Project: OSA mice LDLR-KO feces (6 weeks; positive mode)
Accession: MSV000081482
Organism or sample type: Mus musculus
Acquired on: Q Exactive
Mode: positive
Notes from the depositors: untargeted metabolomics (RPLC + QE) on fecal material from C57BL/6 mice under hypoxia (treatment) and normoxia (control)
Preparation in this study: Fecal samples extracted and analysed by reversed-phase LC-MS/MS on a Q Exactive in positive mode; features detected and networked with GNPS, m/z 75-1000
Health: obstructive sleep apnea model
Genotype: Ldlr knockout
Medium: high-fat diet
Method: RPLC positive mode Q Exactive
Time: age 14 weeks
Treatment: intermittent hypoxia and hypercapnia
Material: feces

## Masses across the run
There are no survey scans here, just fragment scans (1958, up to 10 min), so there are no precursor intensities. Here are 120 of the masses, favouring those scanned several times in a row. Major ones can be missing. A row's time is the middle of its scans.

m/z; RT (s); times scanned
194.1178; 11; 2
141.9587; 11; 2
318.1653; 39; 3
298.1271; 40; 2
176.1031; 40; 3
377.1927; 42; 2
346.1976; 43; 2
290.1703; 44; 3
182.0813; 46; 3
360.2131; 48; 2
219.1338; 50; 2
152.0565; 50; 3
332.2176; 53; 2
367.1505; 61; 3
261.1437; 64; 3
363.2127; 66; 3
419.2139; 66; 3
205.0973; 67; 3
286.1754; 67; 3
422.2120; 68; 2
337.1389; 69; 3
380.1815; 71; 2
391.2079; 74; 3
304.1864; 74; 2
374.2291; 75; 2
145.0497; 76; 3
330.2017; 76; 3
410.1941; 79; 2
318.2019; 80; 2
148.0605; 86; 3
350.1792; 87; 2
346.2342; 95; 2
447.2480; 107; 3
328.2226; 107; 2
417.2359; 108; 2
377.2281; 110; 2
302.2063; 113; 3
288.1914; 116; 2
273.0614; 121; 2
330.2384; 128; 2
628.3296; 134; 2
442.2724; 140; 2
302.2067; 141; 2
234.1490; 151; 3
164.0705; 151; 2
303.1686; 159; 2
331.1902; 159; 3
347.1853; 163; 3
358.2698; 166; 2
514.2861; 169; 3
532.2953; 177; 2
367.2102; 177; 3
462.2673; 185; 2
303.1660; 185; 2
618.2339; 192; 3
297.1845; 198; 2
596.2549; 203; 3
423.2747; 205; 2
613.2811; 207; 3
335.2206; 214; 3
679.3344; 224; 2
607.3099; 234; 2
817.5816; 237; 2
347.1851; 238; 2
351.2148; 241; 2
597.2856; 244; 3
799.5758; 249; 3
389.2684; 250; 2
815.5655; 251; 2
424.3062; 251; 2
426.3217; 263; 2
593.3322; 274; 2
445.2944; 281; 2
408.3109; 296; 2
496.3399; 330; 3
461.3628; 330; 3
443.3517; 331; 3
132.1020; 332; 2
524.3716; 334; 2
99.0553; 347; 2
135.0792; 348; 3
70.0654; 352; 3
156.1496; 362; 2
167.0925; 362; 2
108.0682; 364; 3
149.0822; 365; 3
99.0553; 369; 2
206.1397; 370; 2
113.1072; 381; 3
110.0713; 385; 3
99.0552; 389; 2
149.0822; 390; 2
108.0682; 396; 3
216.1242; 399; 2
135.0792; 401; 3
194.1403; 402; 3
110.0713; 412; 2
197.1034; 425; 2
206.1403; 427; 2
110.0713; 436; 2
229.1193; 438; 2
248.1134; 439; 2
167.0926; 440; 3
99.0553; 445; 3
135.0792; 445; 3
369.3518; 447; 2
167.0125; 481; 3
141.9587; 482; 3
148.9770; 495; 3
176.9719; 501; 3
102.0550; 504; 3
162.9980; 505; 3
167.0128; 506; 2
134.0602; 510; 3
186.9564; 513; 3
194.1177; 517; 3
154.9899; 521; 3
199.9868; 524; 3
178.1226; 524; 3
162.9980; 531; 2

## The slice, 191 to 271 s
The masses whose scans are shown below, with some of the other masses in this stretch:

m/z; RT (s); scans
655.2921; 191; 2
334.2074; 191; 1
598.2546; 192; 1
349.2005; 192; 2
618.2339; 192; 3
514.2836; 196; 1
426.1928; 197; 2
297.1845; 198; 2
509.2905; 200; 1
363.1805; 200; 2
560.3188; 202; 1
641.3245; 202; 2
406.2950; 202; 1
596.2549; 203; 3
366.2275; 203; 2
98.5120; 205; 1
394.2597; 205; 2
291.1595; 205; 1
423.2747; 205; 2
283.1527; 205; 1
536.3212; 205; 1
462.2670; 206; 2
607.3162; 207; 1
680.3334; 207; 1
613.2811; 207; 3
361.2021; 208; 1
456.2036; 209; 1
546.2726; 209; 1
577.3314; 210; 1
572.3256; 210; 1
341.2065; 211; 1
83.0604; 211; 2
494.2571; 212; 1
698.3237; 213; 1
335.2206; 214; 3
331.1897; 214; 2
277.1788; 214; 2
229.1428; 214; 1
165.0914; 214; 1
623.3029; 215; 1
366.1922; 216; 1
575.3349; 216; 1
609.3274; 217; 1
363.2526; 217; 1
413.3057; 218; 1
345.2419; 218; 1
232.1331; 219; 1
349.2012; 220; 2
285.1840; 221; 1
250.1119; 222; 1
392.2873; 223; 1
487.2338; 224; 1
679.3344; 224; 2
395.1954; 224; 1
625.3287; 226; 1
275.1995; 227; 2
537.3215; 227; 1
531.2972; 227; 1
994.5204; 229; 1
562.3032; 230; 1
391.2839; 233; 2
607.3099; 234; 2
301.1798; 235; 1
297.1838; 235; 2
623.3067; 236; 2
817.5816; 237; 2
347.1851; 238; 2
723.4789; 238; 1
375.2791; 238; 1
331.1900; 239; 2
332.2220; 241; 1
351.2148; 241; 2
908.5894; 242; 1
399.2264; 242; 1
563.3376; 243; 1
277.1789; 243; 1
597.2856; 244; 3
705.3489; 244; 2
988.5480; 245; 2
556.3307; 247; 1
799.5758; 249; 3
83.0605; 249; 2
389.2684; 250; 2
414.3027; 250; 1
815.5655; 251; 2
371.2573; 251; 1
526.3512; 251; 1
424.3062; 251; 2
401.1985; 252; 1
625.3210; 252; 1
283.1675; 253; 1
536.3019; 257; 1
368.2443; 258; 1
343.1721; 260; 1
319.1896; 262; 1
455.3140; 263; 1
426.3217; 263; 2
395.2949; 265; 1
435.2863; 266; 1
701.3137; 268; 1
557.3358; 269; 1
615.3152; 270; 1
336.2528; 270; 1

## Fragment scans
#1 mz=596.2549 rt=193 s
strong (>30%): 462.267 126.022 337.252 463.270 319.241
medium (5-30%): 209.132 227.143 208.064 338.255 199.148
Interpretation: Tentatively 3-Sulfocholyltaurine, CC(CCC(=O)NCCS(=O)(=O)O)C1CCC2C3C(O)CC4CC(OS(=O)(=O)O)CCC4(C)C3CC(O)C12C or a related isomer (C26H45NO10S2, [M+H]+). Estimated probability 0.52. Class: Steroids and steroid derivatives.
Ranked candidates for C26H45NO10S2 [M+H]+: 3-Sulfocholyltaurine, CC(CCC(=O)NCCS(=O)(=O)O)C1CCC2C3C(O)CC4CC(OS(=O)(=O)O)CCC4(C)C3CC(O)C12C (40%) | CC(CCC(=O)NCCS(=O)(=O)O)C1CCC2C3C(OS(=O)(=O)O)CC4CC(O)CCC4(C)C3CC(O)C12C (13%) | CC(CCC(=O)NCCS(=O)(=O)O)C1CCC2C3C(OS(=O)(=O)O)C(O)C4CC(O)CCC4(C)C3CCC12C (6%) | other (41%)

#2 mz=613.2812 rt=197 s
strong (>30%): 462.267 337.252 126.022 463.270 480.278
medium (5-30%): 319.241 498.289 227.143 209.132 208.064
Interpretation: Comes out with scan 1, and the two masses fit one molecule, C26H45NO10S2, as [M+H]+ there and [M+NH4]+ here. Tentatively 3-Sulfocholyltaurine, CC(CCC(=O)NCCS(=O)(=O)O)C1CCC2C3C(O)CC4CC(OS(=O)(=O)O)CCC4(C)C3CC(O)C12C or a related isomer (C26H45NO10S2, [M+NH4]+). Estimated probability 0.52. Class: Steroids and steroid derivatives.
Ranked candidates for C26H45NO10S2 [M+NH4]+: 3-Sulfocholyltaurine, CC(CCC(=O)NCCS(=O)(=O)O)C1CCC2C3C(O)CC4CC(OS(=O)(=O)O)CCC4(C)C3CC(O)C12C (28%) | CC(CCC(=O)NCCS(=O)(=O)O)C1CCC2C3C(OS(=O)(=O)O)CC4CC(O)CCC4(C)C3CC(O)C12C (14%) | CC(CCC(=O)NCCS(=O)(=O)O)C1CCC2C3C(O)CC4CC(O)CCC4(C)C3CC(OS(=O)(=O)O)C12C (in silico) (3%) | other (55%)

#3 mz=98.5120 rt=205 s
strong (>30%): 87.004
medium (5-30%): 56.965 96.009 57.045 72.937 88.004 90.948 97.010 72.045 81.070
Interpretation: Unassigned.

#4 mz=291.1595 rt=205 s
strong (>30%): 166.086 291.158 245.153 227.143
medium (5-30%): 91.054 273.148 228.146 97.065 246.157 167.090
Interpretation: Likely formula C17H22O4 ([M+H]+, ion C17H23O4+). Estimated probability 0.71.

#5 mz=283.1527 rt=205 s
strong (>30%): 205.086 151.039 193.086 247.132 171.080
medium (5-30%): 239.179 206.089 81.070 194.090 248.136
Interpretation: Likely formula C15H22O5 ([M+H]+, ion C15H23O5+). Estimated probability 0.83.

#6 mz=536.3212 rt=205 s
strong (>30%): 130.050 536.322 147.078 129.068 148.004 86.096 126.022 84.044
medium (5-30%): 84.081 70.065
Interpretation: Tentative composition C25H42N7O6+. The call may need more than this one scan. Estimated probability 0.55.

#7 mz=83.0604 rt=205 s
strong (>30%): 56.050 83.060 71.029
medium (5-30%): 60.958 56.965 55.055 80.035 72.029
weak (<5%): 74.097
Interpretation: [M+H]+ of C4H6N2; best candidate, uncertain: Fomepizole, Cc1cn[nH]c1.

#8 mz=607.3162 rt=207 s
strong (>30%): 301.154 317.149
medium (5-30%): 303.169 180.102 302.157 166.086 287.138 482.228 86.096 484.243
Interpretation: Likely formula C33H42N4O7 ([M+H]+, ion C33H43N4O7+). Estimated probability 0.73. Class: Tetrapyrroles and derivatives.

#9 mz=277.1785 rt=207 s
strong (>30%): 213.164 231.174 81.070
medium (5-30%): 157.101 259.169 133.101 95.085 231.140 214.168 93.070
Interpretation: Neutral losses: H2O to 259.169, CH2O2 to 231.174, CH2O2 + H2O to 213.164. Low-mass fragments fit 157.101 C12H13+, 133.101 C10H13+, 95.085 C7H11+, 93.070 C7H9+, 81.070 C6H9+.

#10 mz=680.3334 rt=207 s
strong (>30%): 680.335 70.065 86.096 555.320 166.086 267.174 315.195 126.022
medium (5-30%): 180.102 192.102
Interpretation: Low-mass fragments fit 86.096 C5H12N+, 70.065 C4H8N+. Often a marker: 86.096 (leucine or isoleucine immonium), 70.065 (proline immonium); isomers are possible.

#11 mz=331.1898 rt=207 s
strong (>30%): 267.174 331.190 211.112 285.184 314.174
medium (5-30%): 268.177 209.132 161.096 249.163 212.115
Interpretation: Tentatively 15-Hydroxy-7-oxodehydroabietic acid, CC(C)(O)c1ccc2c(c1)C(=O)CC1C(C)(C(=O)O)CCCC21C or a related isomer (C20H26O4, [M+H]+). Estimated probability 0.67. Class: Prenol lipids.
Ranked candidates for C20H26O4 [M+H]+: 15-Hydroxy-7-oxodehydroabietic acid, CC(C)(O)c1ccc2c(c1)C(=O)CC1C(C)(C(=O)O)CCCC21C (24%) | C=C(CO)c1ccc2c(c1)C(O)CC1C(C)(C(=O)O)CCCC21C (12%) | other (64%)

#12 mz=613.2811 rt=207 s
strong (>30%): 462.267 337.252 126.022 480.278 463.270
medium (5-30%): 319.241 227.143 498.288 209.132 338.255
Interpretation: This mass peaks at the same time as that of scan 1, and together they fit one molecule, C26H45NO10S2, as [M+H]+ there and [M+NH4]+ here. Tentatively 3-Sulfocholyltaurine, CC(CCC(=O)NCCS(=O)(=O)O)C1CCC2C3C(O)CC4CC(OS(=O)(=O)O)CCC4(C)C3CC(O)C12C or a related isomer (C26H45NO10S2, [M+NH4]+). Estimated probability 0.52. Class: Steroids and steroid derivatives.
Ranked candidates for C26H45NO10S2 [M+NH4]+: 3-Sulfocholyltaurine, CC(CCC(=O)NCCS(=O)(=O)O)C1CCC2C3C(O)CC4CC(OS(=O)(=O)O)CCC4(C)C3CC(O)C12C (28%) | CC(CCC(=O)NCCS(=O)(=O)O)C1CCC2C3C(OS(=O)(=O)O)CC4CC(O)CCC4(C)C3CC(O)C12C (14%) | CC(CCC(=O)NCCS(=O)(=O)O)C1CCC2C3C(O)CC4CC(O)CCC4(C)C3CC(OS(=O)(=O)O)C12C (in silico) (3%) | other (55%)

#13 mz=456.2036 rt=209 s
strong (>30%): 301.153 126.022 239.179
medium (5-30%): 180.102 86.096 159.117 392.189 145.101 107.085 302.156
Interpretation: Neutral losses: CH2O2 + H2O to 392.189. Low-mass fragments fit 159.117 C12H15+, 145.101 C11H13+, 107.085 C8H11+, 86.096 C5H12N+. Often a marker: 86.096 (leucine or isoleucine immonium); isomers are possible.

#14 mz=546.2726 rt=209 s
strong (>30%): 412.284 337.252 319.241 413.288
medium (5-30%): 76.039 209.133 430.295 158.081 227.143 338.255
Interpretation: Tentatively CC(CCC(=O)NCC(=O)O)C1CCC2C3C(O)CC4CC(OS(=O)(=O)O)CCC4(C)C3CC(O)C12C or a related isomer (C26H43NO9S, [M+H]+). Estimated probability 0.52. Class: Steroids and steroid derivatives.
Ranked candidates for C26H43NO9S [M+H]+: CC(CCC(=O)NCC(=O)O)C1CCC2C3C(O)CC4CC(OS(=O)(=O)O)CCC4(C)C3CC(O)C12C (20%) | CC(CCC(=O)NCC(=O)O)C1CCC2C3C(OS(=O)(=O)O)CC4CC(O)CCC4(C)C3CC(O)C12C (6%) | other (74%)

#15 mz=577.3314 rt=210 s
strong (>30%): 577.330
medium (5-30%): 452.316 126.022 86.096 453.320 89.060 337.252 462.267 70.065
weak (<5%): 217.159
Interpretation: Tentative composition C31H49N2O6S+. Estimated probability 0.76. Class: Steroids and steroid derivatives.

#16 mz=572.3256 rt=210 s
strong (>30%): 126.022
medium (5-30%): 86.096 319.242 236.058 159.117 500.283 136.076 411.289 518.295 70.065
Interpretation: Likely formula C29H49NO8S ([M+H]+, ion C29H50NO8S+). Estimated probability 0.75. Class: Steroids and steroid derivatives.

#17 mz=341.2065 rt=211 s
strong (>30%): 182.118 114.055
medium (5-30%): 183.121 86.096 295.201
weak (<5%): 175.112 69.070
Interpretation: Likely formula C17H28N2O5 ([M+H]+, ion C17H29N2O5+). Estimated probability 0.84. Class: Carboxylic acids and derivatives. This scan alone may not settle the call.

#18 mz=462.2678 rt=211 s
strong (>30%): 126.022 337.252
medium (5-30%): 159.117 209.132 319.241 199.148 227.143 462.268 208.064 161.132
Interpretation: Tentative composition C26H40NO4S+. Estimated probability 0.64.

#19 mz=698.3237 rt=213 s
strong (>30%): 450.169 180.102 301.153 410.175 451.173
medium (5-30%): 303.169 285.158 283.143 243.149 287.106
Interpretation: Likely formula C35H47N5O8S ([M+H]+, ion C35H48N5O8S+). Estimated probability 0.82. Class: Tetrapyrroles and derivatives.

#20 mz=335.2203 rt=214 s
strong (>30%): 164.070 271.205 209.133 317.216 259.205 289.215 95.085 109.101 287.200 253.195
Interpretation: Neutral losses: CH2O2 to 289.215, CH2O2 + H2O to 271.205. Low-mass fragments fit 109.101 C8H13+, 95.085 C7H11+.

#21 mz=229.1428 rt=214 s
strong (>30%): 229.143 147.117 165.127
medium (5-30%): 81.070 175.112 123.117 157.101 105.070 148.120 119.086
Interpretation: Likely the lipid FA 12:2;O2 (C12H20O4, [M+H]+). Estimated probability 0.77.

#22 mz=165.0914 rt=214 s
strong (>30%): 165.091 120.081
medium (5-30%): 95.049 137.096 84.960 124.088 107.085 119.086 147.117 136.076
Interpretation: Neutral losses: CO to 137.096, CH2O2 to 119.086. Low-mass fragments fit 120.081 C8H10N+, 119.086 C9H11+, 107.085 C8H11+. Often a marker: 120.081 (phenylalanine immonium); isomers are possible.

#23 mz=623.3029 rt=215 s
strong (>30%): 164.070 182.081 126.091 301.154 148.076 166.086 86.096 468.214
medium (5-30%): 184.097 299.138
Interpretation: Low-mass fragments fit 86.096 C5H12N+. Often a marker: 86.096 (leucine or isoleucine immonium); isomers are possible.

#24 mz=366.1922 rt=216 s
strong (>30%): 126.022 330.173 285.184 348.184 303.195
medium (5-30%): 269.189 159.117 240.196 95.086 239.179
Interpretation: Likely formula C16H31NO6S ([M+H]+, ion C16H32NO6S+). This scan alone may not settle the call. Estimated probability 0.85.
Ranked candidates for C16H31NO6S [M+H]+: O=C(O)CCCCCCCCCCCCC(=O)NCCS(=O)(=O)O (in silico) (14%) | other (86%)

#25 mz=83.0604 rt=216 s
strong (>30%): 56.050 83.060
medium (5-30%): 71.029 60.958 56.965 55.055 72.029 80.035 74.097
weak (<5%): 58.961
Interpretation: [M+H]+ of C4H6N2; best candidate, uncertain: Fomepizole, Cc1cn[nH]c1. Estimated probability 0.67. Class: Azoles.
Ranked candidates for C4H6N2 [M+H]+: Fomepizole, Cc1cn[nH]c1 (67%) | 4-methylimidazole, Cc1cnc[nH]1 (7%) | other (26%)

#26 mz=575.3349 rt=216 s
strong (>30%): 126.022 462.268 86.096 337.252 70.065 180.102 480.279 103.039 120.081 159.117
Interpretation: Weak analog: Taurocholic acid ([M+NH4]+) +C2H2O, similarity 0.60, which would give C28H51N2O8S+. Low-mass fragments fit 159.117 C12H15+, 120.081 C8H10N+, 103.039 C4H7O3+, 86.096 C5H12N+, 70.065 C4H8N+. Often a marker: 120.081 (phenylalanine immonium), 86.096 (leucine or isoleucine immonium), 70.065 (proline immonium); isomers are possible.

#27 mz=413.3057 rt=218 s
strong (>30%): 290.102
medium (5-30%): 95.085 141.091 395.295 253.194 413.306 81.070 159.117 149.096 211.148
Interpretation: Ion formula C27H41O3+; adduct and structure open. Much of the strong signal is not assigned to this ion.

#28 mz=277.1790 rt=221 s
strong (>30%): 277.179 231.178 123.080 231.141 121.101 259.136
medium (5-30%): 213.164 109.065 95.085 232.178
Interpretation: Ion formula C17H25O3+; adduct and structure open. Estimated probability 1.00.

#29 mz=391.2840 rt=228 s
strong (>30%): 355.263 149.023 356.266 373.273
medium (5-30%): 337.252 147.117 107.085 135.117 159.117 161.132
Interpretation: [M+H]+ of C24H38O4; probably 12-Ketolithocholic acid, CC(CCC(=O)O)C1CCC2C3CCC4CC(O)CCC4(C)C3CC(=O)C12C or a near isomer. Estimated probability 0.73. Class: Steroids and steroid derivatives.
Ranked candidates for C24H38O4 [M+H]+: 12-Ketolithocholic acid, CC(CCC(=O)O)C1CCC2C3CCC4CC(O)CCC4(C)C3CC(=O)C12C (28%) | 3beta-Hydroxy-11-oxo-5beta-cholan-24-oic Acid, CC(CCC(=O)O)C1CCC2C3CCC4CC(O)CCC4(C)C3C(=O)CC12C (12%) | 3alpha,7beta-Dihydroxy-5beta-chol-22-en-24-oic Acid, CC(C=CC(=O)O)C1CCC2C3C(O)CC4CC(O)CCC4(C)C3CCC12C (6%) | 7beta-Hydroxy-12-oxo-5beta-cholan-24-oic Acid, CC(CCC(=O)O)C1CCC2C3C(O)CC4CCCCC4(C)C3CC(=O)C12C (5%) | other (49%)

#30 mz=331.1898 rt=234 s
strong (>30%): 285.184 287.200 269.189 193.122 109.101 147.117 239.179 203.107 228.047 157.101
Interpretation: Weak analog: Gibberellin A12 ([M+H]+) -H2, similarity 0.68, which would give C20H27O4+. Ranked ion formulas (unconfirmed): C20H27O4+, score 0.87. Neutral losses: CO2 to 287.200, CH2O2 to 285.184. Low-mass fragments fit 157.101 C12H13+, 147.117 C11H15+, 109.101 C8H13+.

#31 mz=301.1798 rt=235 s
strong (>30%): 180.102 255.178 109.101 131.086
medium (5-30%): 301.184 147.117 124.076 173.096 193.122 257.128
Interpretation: Tentative composition C19H25O3+. This ion alone may not settle the call.

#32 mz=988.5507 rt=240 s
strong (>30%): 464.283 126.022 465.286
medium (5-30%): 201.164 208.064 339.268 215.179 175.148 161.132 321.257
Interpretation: Low-mass fragments fit 161.132 C12H17+.

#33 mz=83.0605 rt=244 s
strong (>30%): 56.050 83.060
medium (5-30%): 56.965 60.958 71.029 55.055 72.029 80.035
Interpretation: [M+H]+ of C4H6N2; best candidate, uncertain: Fomepizole, Cc1cn[nH]c1. Estimated probability 0.67. Class: Azoles.
Ranked candidates for C4H6N2 [M+H]+: Fomepizole, Cc1cn[nH]c1 (67%) | 4-methylimidazole, Cc1cnc[nH]1 (7%) | other (26%)

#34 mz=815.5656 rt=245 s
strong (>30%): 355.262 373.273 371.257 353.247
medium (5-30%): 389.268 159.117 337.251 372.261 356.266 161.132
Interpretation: Low-mass fragments fit 161.132 C12H17+, 159.117 C12H15+.

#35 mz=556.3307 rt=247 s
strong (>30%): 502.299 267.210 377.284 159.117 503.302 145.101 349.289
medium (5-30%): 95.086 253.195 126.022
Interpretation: Likely formula C29H49NO7S ([M+H]+, ion C29H50NO7S+). Estimated probability 0.86. Class: Steroids and steroid derivatives.

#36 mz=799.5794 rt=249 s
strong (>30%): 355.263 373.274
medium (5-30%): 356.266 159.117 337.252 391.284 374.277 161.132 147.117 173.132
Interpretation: Low-mass fragments fit 173.132 C13H17+, 161.132 C12H17+, 159.117 C12H15+, 147.117 C11H15+.

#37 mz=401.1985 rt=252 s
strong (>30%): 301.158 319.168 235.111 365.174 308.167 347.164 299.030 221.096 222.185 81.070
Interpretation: Low-mass fragments fit 81.070 C6H9+.

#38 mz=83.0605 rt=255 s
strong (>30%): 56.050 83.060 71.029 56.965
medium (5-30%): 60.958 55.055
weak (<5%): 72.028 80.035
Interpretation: Ion formula C4H7N2+; adduct and structure open. This scan alone may not settle the call.

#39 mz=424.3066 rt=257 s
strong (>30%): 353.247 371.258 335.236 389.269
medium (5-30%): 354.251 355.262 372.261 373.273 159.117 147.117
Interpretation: [M+NH4]+ of C24H38O5; probably CC(CCC(=O)O)C1CCC2C3C(=O)C(O)C4CC(O)CCC4(C)C3CCC12C or a near isomer. Estimated probability 0.73. Class: Steroids and steroid derivatives.
Ranked candidates for C24H38O5 [M+NH4]+: CC(CCC(=O)O)C1CCC2C3C(=O)C(O)C4CC(O)CCC4(C)C3CCC12C (14%) | other (86%)

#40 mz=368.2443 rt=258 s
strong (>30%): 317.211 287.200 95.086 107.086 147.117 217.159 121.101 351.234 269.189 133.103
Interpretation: Ion formula C20H34NO5+; adduct and structure open. This scan alone may not settle the call.

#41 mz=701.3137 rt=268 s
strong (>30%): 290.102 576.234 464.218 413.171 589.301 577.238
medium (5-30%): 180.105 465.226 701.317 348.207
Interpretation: Ranked ion formulas (unconfirmed): C42H42FN4O5+, score 0.43.

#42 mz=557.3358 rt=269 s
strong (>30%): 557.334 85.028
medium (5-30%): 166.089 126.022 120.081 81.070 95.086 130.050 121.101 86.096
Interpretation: Low-mass fragments fit 130.050 C5H8NO3+, 120.081 C8H10N+, 95.086 C7H11+, 85.028 C4H5O2+, 81.070 C6H9+. Often a marker: 120.081 (phenylalanine immonium); isomers are possible.

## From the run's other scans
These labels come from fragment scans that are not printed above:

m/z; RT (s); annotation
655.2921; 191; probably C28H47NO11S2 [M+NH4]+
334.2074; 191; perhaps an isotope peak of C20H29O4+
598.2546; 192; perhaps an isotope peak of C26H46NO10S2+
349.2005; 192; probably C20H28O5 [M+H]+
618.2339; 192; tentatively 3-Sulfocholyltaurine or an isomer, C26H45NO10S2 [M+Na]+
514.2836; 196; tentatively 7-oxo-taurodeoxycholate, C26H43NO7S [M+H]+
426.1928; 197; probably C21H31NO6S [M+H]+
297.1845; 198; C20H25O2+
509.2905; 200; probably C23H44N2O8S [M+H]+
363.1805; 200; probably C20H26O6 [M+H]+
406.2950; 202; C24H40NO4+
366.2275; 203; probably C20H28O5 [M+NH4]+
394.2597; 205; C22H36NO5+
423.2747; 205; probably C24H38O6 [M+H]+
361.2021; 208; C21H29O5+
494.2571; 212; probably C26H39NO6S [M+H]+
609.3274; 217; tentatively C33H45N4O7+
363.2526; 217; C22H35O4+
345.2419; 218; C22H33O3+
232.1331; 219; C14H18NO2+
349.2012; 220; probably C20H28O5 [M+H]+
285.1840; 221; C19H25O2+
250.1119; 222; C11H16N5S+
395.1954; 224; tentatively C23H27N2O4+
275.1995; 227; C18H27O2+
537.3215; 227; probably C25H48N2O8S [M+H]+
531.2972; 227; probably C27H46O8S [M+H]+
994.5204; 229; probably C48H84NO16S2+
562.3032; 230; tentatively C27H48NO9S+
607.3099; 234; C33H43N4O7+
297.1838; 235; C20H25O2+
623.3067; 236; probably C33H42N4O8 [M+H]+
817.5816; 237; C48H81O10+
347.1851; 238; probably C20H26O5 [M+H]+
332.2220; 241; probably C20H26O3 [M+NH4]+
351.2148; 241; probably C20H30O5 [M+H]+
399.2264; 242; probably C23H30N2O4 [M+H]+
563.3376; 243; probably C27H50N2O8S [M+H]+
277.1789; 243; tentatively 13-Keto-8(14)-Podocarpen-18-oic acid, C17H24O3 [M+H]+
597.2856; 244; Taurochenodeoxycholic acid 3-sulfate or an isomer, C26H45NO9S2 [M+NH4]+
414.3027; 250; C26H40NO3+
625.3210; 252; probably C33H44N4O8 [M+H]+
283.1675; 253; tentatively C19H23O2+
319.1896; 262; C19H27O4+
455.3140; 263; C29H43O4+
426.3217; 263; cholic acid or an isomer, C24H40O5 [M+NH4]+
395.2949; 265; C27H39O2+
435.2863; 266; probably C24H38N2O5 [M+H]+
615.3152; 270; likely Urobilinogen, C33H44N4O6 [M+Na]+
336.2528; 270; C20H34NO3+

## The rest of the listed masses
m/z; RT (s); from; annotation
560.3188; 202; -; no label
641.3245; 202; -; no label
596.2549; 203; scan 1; tentatively 3-Sulfocholyltaurine or an isomer, C26H45NO10S2 [M+H]+
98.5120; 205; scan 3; no label
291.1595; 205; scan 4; probably C17H22O4 [M+H]+
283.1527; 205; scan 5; probably C15H22O5 [M+H]+
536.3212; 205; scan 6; tentatively C25H42N7O6+
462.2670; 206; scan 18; tentatively C26H40NO4S+
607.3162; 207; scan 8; probably C33H42N4O7 [M+H]+
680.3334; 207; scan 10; no label
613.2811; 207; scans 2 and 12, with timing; probably [M+NH4]+ of the molecule that gives 596.2549 (tentatively 3-Sulfocholyltaurine or an isomer)
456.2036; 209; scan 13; no label
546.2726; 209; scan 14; tentatively CC(CCC(=O)NCC(=O)O)C1CCC2C3C(O)CC4CC(OS(=O)(=O)O)CCC4(C)C3CC(O)C12C or an isomer, C26H43NO9S [M+H]+
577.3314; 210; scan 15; tentatively C31H49N2O6S+
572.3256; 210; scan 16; probably C29H49NO8S [M+H]+
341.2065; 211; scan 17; probably C17H28N2O5 [M+H]+
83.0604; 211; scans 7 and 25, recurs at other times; tentatively Fomepizole, C4H6N2 [M+H]+ (perhaps background, or a peak's tail)
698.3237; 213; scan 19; probably C35H47N5O8S [M+H]+
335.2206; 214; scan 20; no label
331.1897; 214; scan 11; tentatively 15-Hydroxy-7-oxodehydroabietic acid or an isomer, C20H26O4 [M+H]+
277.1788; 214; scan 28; C17H25O3+
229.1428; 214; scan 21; likely FA 12:2;O2, C12H20O4 [M+H]+
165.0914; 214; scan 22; no label
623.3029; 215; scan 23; no label
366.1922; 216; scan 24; probably C16H31NO6S [M+H]+
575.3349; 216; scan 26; no label
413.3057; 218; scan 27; probably C27H41O3+ (the spectrum may be mixed)
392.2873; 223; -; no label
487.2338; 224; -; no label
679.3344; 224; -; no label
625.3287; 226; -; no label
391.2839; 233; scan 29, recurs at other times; likely 12-Ketolithocholic acid or an isomer, C24H38O4 [M+H]+ (perhaps background, or a peak's tail)
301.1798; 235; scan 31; tentatively C19H25O3+
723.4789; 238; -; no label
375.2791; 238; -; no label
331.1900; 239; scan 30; no label
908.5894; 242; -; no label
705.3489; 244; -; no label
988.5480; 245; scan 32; no label
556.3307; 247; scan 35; probably C29H49NO7S [M+H]+
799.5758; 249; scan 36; no label
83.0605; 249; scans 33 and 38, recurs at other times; tentatively Fomepizole, C4H6N2 [M+H]+ (perhaps background, or a peak's tail)
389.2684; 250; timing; probably [M+H-H2O]+ of the molecule that gives 424.3062 (C24H38O5)
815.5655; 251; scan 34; no label
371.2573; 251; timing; probably [M+H-2H2O]+ of the molecule that gives 424.3062 (C24H38O5)
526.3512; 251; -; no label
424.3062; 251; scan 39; likely CC(CCC(=O)O)C1CCC2C3C(=O)C(O)C4CC(O)CCC4(C)C3CCC12C or an isomer, C24H38O5 [M+NH4]+
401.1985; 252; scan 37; no label
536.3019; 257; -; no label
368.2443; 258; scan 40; probably C20H34NO5+
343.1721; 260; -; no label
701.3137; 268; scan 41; no label
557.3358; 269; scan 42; no label

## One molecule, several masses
- At 203 s, 2 masses probably come from one molecule, tentatively 3-Sulfocholyltaurine or an isomer (C26H45NO10S2): 596.2549 [M+H]+ and 613.2811 [M+NH4]+.
- At 251 s, 3 masses probably come from one molecule, likely CC(CCC(=O)O)C1CCC2C3C(=O)C(O)C4CC(O)CCC4(C)C3CCC12C or an isomer (C24H38O5): 424.3062 [M+NH4]+, 389.2684 [M+H-H2O]+ and 371.2573 [M+H-2H2O]+.